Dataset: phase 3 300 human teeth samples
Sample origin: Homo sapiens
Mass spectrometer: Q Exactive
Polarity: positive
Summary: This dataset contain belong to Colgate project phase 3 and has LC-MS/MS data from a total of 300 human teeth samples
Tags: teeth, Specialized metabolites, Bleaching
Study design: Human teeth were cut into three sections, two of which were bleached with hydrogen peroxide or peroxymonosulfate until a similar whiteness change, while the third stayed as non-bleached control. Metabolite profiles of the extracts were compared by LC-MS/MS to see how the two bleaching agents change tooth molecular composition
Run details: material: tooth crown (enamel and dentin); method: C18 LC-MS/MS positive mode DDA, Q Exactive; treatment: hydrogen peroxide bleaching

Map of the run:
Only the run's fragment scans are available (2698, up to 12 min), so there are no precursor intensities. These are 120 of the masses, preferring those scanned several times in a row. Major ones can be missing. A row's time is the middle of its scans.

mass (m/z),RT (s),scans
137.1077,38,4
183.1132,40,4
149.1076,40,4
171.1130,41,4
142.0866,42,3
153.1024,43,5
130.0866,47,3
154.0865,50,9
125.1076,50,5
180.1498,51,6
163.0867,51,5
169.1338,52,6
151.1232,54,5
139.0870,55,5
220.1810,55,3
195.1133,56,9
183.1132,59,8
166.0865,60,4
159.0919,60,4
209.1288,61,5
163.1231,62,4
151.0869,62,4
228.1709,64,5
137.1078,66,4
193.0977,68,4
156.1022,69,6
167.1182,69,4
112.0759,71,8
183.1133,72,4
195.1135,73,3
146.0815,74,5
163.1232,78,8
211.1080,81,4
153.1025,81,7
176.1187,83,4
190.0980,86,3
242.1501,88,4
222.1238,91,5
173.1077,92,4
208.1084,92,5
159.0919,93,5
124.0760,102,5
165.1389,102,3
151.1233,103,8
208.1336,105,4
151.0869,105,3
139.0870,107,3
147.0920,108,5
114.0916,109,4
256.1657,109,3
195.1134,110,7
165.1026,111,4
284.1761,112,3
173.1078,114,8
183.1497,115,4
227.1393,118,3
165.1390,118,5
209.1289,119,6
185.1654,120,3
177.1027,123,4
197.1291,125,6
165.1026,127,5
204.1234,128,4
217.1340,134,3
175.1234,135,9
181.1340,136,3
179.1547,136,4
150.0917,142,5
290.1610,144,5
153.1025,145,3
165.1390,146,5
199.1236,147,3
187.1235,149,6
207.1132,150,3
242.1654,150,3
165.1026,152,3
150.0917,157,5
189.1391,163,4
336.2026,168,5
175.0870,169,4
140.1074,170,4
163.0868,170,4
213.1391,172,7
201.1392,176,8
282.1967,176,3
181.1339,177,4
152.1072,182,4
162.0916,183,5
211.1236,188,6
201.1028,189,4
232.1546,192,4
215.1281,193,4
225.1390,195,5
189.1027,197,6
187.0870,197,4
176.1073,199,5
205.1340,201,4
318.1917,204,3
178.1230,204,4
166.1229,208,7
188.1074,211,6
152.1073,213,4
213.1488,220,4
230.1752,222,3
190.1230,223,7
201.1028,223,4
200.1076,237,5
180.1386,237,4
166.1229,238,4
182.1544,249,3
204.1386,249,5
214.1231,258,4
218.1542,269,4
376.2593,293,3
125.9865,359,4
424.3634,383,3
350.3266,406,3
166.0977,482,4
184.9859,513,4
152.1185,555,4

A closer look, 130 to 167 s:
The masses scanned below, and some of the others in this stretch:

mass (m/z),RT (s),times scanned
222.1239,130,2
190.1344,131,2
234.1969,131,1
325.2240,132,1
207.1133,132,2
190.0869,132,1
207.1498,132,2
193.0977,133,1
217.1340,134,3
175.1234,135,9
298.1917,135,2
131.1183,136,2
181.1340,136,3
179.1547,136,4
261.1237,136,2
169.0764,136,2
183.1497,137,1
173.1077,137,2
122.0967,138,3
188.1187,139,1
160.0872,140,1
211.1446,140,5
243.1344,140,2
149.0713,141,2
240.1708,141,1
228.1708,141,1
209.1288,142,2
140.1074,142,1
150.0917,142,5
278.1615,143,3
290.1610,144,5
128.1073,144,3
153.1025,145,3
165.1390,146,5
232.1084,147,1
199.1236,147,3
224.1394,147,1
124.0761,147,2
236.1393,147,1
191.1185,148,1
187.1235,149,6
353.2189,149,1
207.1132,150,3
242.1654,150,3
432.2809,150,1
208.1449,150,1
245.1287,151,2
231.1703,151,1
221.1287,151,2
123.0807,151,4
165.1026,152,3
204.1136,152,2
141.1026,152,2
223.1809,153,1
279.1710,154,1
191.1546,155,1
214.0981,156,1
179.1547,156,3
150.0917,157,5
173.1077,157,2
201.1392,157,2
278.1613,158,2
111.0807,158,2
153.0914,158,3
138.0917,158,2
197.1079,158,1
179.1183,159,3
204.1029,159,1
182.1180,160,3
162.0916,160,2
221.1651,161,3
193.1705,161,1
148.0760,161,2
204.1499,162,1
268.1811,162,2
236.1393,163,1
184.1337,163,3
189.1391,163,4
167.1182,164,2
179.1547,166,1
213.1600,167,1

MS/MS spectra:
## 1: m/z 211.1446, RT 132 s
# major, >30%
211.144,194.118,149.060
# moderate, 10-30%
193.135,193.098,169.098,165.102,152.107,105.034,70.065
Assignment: Losses from the precursor: NH3 to 194.118, H2O to 193.135, C3H6 to 169.098, C2H6O to 165.102. C11H19N2O2+; most likely C11H18N2O2 as [M+H]+. No structure assigned.

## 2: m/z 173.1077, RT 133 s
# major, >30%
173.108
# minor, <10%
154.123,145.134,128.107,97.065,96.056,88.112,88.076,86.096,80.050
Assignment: The ion is C11H13N2+. This scan alone may not settle the call.

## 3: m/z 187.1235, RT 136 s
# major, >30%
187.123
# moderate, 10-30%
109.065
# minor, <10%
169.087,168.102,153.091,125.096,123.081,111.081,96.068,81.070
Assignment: Ion formula probably C12H15N2+. This ion alone may not settle the call.

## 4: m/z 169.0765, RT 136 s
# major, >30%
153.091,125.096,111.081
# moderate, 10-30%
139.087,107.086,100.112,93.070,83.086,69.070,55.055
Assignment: Fragments with one fitting formula: 107.086 C8H11+, 93.070 C7H9+, 83.086 C6H11+, 69.070 C5H9+, 55.055 C4H7+. No confident formula. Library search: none.

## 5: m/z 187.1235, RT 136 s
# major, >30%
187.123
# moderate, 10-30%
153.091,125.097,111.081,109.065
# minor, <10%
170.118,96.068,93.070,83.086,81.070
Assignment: Fragments with one fitting formula: 93.070 C7H9+, 83.086 C6H11+, 81.070 C6H9+. No confident formula. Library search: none.

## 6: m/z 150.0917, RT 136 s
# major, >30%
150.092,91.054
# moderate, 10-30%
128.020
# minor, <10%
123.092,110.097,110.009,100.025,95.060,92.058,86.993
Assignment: C9H12NO+; most likely C9H11NO as [M+H]+. No structure assigned.
Structure candidates for C9H11NO [M+H]+, most likely first: N-Methyl-2-phenylacetamide, CNC(=O)Cc1ccccc1 7%; N-benzylacetamide, CC(=O)NCc1ccccc1 7%; none of these 86%

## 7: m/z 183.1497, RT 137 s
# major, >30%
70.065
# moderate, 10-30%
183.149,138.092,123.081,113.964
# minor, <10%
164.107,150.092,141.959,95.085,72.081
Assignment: Losses from the precursor: C2H7N to 138.092. Peaks explained: 138.092 C8H12NO+, 123.081 C8H11O+, 72.081 C4H10N+, 70.065 C4H8N+. Ion formula probably C10H19N2O+.

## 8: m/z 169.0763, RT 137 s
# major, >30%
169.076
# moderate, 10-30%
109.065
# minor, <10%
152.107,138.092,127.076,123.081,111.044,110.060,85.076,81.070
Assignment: Fragments with one fitting formula: 81.070 C6H9+. No confident formula. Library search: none.

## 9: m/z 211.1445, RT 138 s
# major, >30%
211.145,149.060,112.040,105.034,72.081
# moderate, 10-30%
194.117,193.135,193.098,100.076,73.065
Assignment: Losses from the precursor: NH3 to 194.117, H2O to 193.135. Assigned product ions: 112.040 C5H6NO2+, 105.034 C7H5O+, 72.081 C4H10N+. The ion is C11H19N2O2+.

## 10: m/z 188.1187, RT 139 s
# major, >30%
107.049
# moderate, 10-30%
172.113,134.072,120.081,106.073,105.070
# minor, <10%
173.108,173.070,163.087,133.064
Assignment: Fragments with one fitting formula: 173.108 C11H13N2+, 134.072 C7H8N3+, 120.081 C8H10N+, 105.070 C8H9+. Often a marker: 120.081 (phenylalanine immonium); isomers are possible. No confident formula. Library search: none.

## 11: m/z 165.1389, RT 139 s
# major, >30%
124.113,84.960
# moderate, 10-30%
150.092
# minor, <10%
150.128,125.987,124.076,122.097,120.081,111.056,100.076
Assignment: Ion formula probably C10H17N2+. This scan alone may not settle the call. Some main peaks are unassigned, so the spectrum may be mixed.

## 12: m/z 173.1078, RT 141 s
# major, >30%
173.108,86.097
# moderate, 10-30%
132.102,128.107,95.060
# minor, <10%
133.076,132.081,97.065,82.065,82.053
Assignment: Losses from the precursor: C6H6 to 95.060. Assigned product ions: 133.076 C8H9N2+, 95.060 C5H7N2+. Ion formula probably C11H13N2+.

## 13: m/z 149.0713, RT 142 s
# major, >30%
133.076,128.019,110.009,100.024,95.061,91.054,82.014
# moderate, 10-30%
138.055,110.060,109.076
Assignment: Assigned product ions: 110.060 C6H8NO+, 95.061 C5H7N2+, 91.054 C7H7+. Ion formula probably C8H9N2O+. Some main peaks are unassigned, so the spectrum may be mixed.

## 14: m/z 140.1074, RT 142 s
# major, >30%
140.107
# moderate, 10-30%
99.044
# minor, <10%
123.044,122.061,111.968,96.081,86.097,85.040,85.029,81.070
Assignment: Peaks explained: 96.081 C6H10N+, 86.097 C5H12N+, 81.070 C6H9+. Ion formula probably C8H14NO+.

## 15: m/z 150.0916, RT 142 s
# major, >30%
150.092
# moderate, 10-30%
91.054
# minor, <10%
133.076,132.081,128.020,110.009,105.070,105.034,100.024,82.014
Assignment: Losses from the precursor: H2O to 132.081, CH3NO to 105.070, C2H7N to 105.034. Assigned ions: 132.081 C9H10N+, 105.070 C8H9+, 105.034 C7H5O+, 91.054 C7H7+. C9H12NO+; most likely C9H11NO as [M+H]+. No structure assigned.

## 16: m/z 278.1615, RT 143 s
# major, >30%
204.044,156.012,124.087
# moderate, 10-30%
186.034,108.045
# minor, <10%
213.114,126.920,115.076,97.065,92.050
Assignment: Ion formula probably C12H24NO6+. This scan alone may not settle the call. Some main peaks are unassigned, so the spectrum may be mixed.

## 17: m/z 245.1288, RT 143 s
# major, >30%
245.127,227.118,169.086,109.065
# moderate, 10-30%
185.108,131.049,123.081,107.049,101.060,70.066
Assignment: Losses from the precursor: H2O to 227.118, C2H4O2 to 185.108. Fragments with one fitting formula: 123.081 C8H11O+, 109.065 C7H9O+, 107.049 C7H7O+, 101.060 C5H9O2+, 70.066 C4H8N+. Often a marker: 70.066 (proline immonium); isomers are possible. No confident formula. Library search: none.

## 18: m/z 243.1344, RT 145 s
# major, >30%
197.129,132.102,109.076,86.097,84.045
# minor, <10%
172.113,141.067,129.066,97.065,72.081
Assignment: Assigned product ions: 132.102 C6H14NO2+, 86.097 C5H12N+. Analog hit: Pyroglutamylvaline | CC(C)C(NC(=O)C1CCC(=O)N1)C(=O)O | [M+H]+ | delta +14.0157 | +CH2. That gives C11H18N2O4 ([M+H]+). Treat the relationship as a lead only.

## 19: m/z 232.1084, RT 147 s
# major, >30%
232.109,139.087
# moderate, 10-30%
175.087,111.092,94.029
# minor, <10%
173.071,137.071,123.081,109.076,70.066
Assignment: Fragment formulas: 139.087 C7H11N2O+, 111.092 C6H11N2+, 94.029 C5H4NO+. C12H14N3O2+; most likely C12H13N3O2 as [M+H]+. No structure assigned.

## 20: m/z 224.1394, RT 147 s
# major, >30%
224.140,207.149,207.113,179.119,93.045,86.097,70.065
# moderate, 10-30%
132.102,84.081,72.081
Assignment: Assigned ions: 207.113 C11H15N2O2+, 179.119 C10H15N2O+. C11H18N3O2+; most likely C11H17N3O2 as [M+H]+. No structure assigned.

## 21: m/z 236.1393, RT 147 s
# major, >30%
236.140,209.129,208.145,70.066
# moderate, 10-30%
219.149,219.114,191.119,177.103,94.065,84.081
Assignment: Assigned ions: 219.114 C12H15N2O2+, 209.129 C11H17N2O2+, 208.145 C11H18N3O+, 70.066 C4H8N+. The ion is C12H18N3O2+.

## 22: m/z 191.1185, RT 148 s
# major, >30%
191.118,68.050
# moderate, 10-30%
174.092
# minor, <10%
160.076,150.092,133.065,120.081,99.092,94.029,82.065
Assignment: Fragments: 174.092 C11H12NO+, 99.092 C5H11N2+, 94.029 C5H4NO+, 68.050 C4H6N+. The ion is C11H15N2O+.

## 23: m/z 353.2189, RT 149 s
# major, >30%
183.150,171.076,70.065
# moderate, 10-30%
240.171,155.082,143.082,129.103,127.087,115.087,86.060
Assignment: Fragments: 183.150 C10H19N2O+, 171.076 C7H11N2O3+, 86.060 C4H8NO+, 70.065 C4H8N+. C17H29N4O4+; most likely C17H28N4O4 as [M+H]+. No structure assigned.

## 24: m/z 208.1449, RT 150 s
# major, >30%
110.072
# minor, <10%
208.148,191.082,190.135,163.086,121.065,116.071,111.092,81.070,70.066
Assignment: Fragments: 111.092 C6H11N2+, 110.072 C5H8N3+, 81.070 C6H9+. The ion is C11H18N3O+.

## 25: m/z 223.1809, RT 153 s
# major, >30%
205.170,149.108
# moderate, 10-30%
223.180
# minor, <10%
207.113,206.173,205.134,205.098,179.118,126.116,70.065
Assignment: Assigned ions: 205.170 C13H21N2+, 179.118 C10H15N2O+, 149.108 C9H13N2+, 70.065 C4H8N+. C13H23N2O+; most likely C13H22N2O as [M+H]+. No structure assigned.

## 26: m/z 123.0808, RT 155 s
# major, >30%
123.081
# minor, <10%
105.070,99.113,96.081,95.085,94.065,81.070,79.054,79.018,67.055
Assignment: Fragment formulas: 105.070 C8H9+, 95.085 C7H11+. The ion is C8H11O+.

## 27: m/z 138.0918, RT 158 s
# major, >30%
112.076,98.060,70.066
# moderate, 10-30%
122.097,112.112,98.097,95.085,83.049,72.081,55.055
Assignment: Fragment formulas: 112.076 C6H10NO+, 98.060 C5H8NO+, 70.066 C4H8N+. The ion is C8H12NO+.

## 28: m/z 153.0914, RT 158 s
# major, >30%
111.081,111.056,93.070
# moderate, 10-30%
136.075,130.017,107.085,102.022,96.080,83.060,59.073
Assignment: Assigned product ions: 111.081 C7H11O+, 107.085 C8H11+, 93.070 C7H9+. The ion is C9H13O2+.

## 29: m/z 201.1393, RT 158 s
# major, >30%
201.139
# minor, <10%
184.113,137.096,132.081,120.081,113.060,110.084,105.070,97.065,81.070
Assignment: Losses from the precursor: NH3 to 184.113. Fragments: 184.113 C13H14N+, 120.081 C8H10N+, 105.070 C8H9+, 81.070 C6H9+. Ion formula probably C13H17N2+.

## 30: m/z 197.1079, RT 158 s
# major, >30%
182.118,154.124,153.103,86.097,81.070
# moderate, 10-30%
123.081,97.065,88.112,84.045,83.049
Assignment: Ion formula probably C13H13N2+. This ion alone may not settle the call. Some main peaks are unassigned, so the spectrum may be mixed.

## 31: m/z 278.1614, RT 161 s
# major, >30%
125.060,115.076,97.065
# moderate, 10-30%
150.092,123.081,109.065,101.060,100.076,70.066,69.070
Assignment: Peaks explained: 150.092 C9H12NO+, 125.060 C7H9O2+, 115.076 C6H11O2+, 109.065 C7H9O+, 101.060 C5H9O2+, 97.065 C6H9O+. C12H24NO6+; most likely C12H20O6 as [M+NH4]+. No structure assigned.

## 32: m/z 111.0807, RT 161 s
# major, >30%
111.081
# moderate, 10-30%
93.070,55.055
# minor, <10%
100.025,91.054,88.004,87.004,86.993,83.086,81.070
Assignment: Assigned product ions: 93.070 C7H9+, 83.086 C6H11+, 81.070 C6H9+, 55.055 C4H7+. Formula only (level 4): ion C7H11O+; adduct uncertain.

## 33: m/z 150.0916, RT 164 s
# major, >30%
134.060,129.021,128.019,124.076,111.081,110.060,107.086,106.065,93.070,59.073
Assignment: Losses from the precursor: HNCO to 107.086. Fragments: 134.060 C8H8NO+, 111.081 C7H11O+, 110.060 C6H8NO+. The ion is C9H12NO+.

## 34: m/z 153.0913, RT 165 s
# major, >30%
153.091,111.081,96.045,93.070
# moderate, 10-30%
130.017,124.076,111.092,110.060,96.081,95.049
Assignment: Losses from the precursor: C2H2O to 111.081, C2H4O2 to 93.070. Fragments with one fitting formula: 111.092 C6H11N2+, 111.081 C7H11O+, 110.060 C6H8NO+, 96.045 C5H6NO+, 93.070 C7H9+. No confident formula. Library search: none.

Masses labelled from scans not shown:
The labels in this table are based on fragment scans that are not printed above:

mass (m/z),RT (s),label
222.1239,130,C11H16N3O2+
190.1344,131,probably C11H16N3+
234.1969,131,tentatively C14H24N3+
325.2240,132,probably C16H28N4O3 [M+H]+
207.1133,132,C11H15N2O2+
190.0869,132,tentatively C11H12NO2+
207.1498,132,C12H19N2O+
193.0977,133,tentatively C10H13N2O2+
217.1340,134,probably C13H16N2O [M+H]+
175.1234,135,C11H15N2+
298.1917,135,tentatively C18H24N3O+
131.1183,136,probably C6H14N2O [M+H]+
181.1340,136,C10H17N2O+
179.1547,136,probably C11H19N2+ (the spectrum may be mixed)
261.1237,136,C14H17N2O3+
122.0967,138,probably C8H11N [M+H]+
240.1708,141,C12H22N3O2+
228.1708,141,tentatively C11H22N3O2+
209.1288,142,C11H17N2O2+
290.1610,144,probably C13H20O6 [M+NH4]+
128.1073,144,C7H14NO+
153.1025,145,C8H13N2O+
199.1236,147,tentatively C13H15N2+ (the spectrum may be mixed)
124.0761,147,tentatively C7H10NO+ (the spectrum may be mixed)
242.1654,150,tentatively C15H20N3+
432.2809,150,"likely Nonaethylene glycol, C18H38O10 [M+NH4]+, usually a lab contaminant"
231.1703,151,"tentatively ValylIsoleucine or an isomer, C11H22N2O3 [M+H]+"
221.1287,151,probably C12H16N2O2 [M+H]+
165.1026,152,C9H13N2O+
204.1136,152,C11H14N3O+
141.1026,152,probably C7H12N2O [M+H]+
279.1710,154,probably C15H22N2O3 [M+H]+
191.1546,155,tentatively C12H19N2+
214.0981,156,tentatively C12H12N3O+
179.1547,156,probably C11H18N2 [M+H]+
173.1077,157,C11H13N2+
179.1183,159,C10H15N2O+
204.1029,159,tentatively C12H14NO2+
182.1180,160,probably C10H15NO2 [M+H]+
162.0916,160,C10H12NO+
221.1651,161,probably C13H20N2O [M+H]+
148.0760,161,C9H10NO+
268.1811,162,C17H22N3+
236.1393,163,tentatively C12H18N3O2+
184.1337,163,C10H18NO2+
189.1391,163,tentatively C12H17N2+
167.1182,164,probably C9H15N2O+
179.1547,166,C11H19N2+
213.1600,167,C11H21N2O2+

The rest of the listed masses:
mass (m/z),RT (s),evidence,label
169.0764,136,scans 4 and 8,unlabelled
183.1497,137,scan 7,tentatively C10H19N2O+
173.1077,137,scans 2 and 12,probably C11H13N2+
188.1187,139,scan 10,unlabelled
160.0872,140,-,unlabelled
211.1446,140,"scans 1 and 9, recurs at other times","probably C11H18N2O2 [M+H]+ (perhaps background, or a peak's tail)"
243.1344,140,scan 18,probably C11H18N2O4 [M+H]+
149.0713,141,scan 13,tentatively C8H9N2O+ (the spectrum may be mixed)
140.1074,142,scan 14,tentatively C8H14NO+
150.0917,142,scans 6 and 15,probably C9H11NO [M+H]+
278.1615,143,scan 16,tentatively C12H24NO6+ (the spectrum may be mixed)
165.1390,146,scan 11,tentatively C10H17N2+ (the spectrum may be mixed)
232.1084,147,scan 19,probably C12H13N3O2 [M+H]+
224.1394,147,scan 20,probably C11H17N3O2 [M+H]+
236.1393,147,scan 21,C12H18N3O2+
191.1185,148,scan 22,C11H15N2O+
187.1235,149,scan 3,tentatively C12H15N2+
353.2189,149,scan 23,probably C17H28N4O4 [M+H]+
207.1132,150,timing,probably [M+H-NH3]+ of the molecule that gives 224.1394 (C11H17N3O2)
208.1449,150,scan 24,C11H18N3O+
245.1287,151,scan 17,unlabelled
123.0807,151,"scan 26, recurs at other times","C8H11O+ (perhaps background, or a peak's tail)"
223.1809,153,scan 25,probably C13H22N2O [M+H]+
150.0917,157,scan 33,C9H12NO+
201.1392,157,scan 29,tentatively C13H17N2+
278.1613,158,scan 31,probably C12H20O6 [M+NH4]+
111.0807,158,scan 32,C7H11O+
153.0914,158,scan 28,C9H13O2+
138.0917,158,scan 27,C8H12NO+
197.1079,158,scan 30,tentatively C13H13N2+ (the spectrum may be mixed)
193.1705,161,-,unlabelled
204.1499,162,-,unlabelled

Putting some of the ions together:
- At 147 s, 2 masses probably come from one molecule, C11H17N3O2: 224.1394 [M+H]+ and 207.1132 [M+H-NH3]+.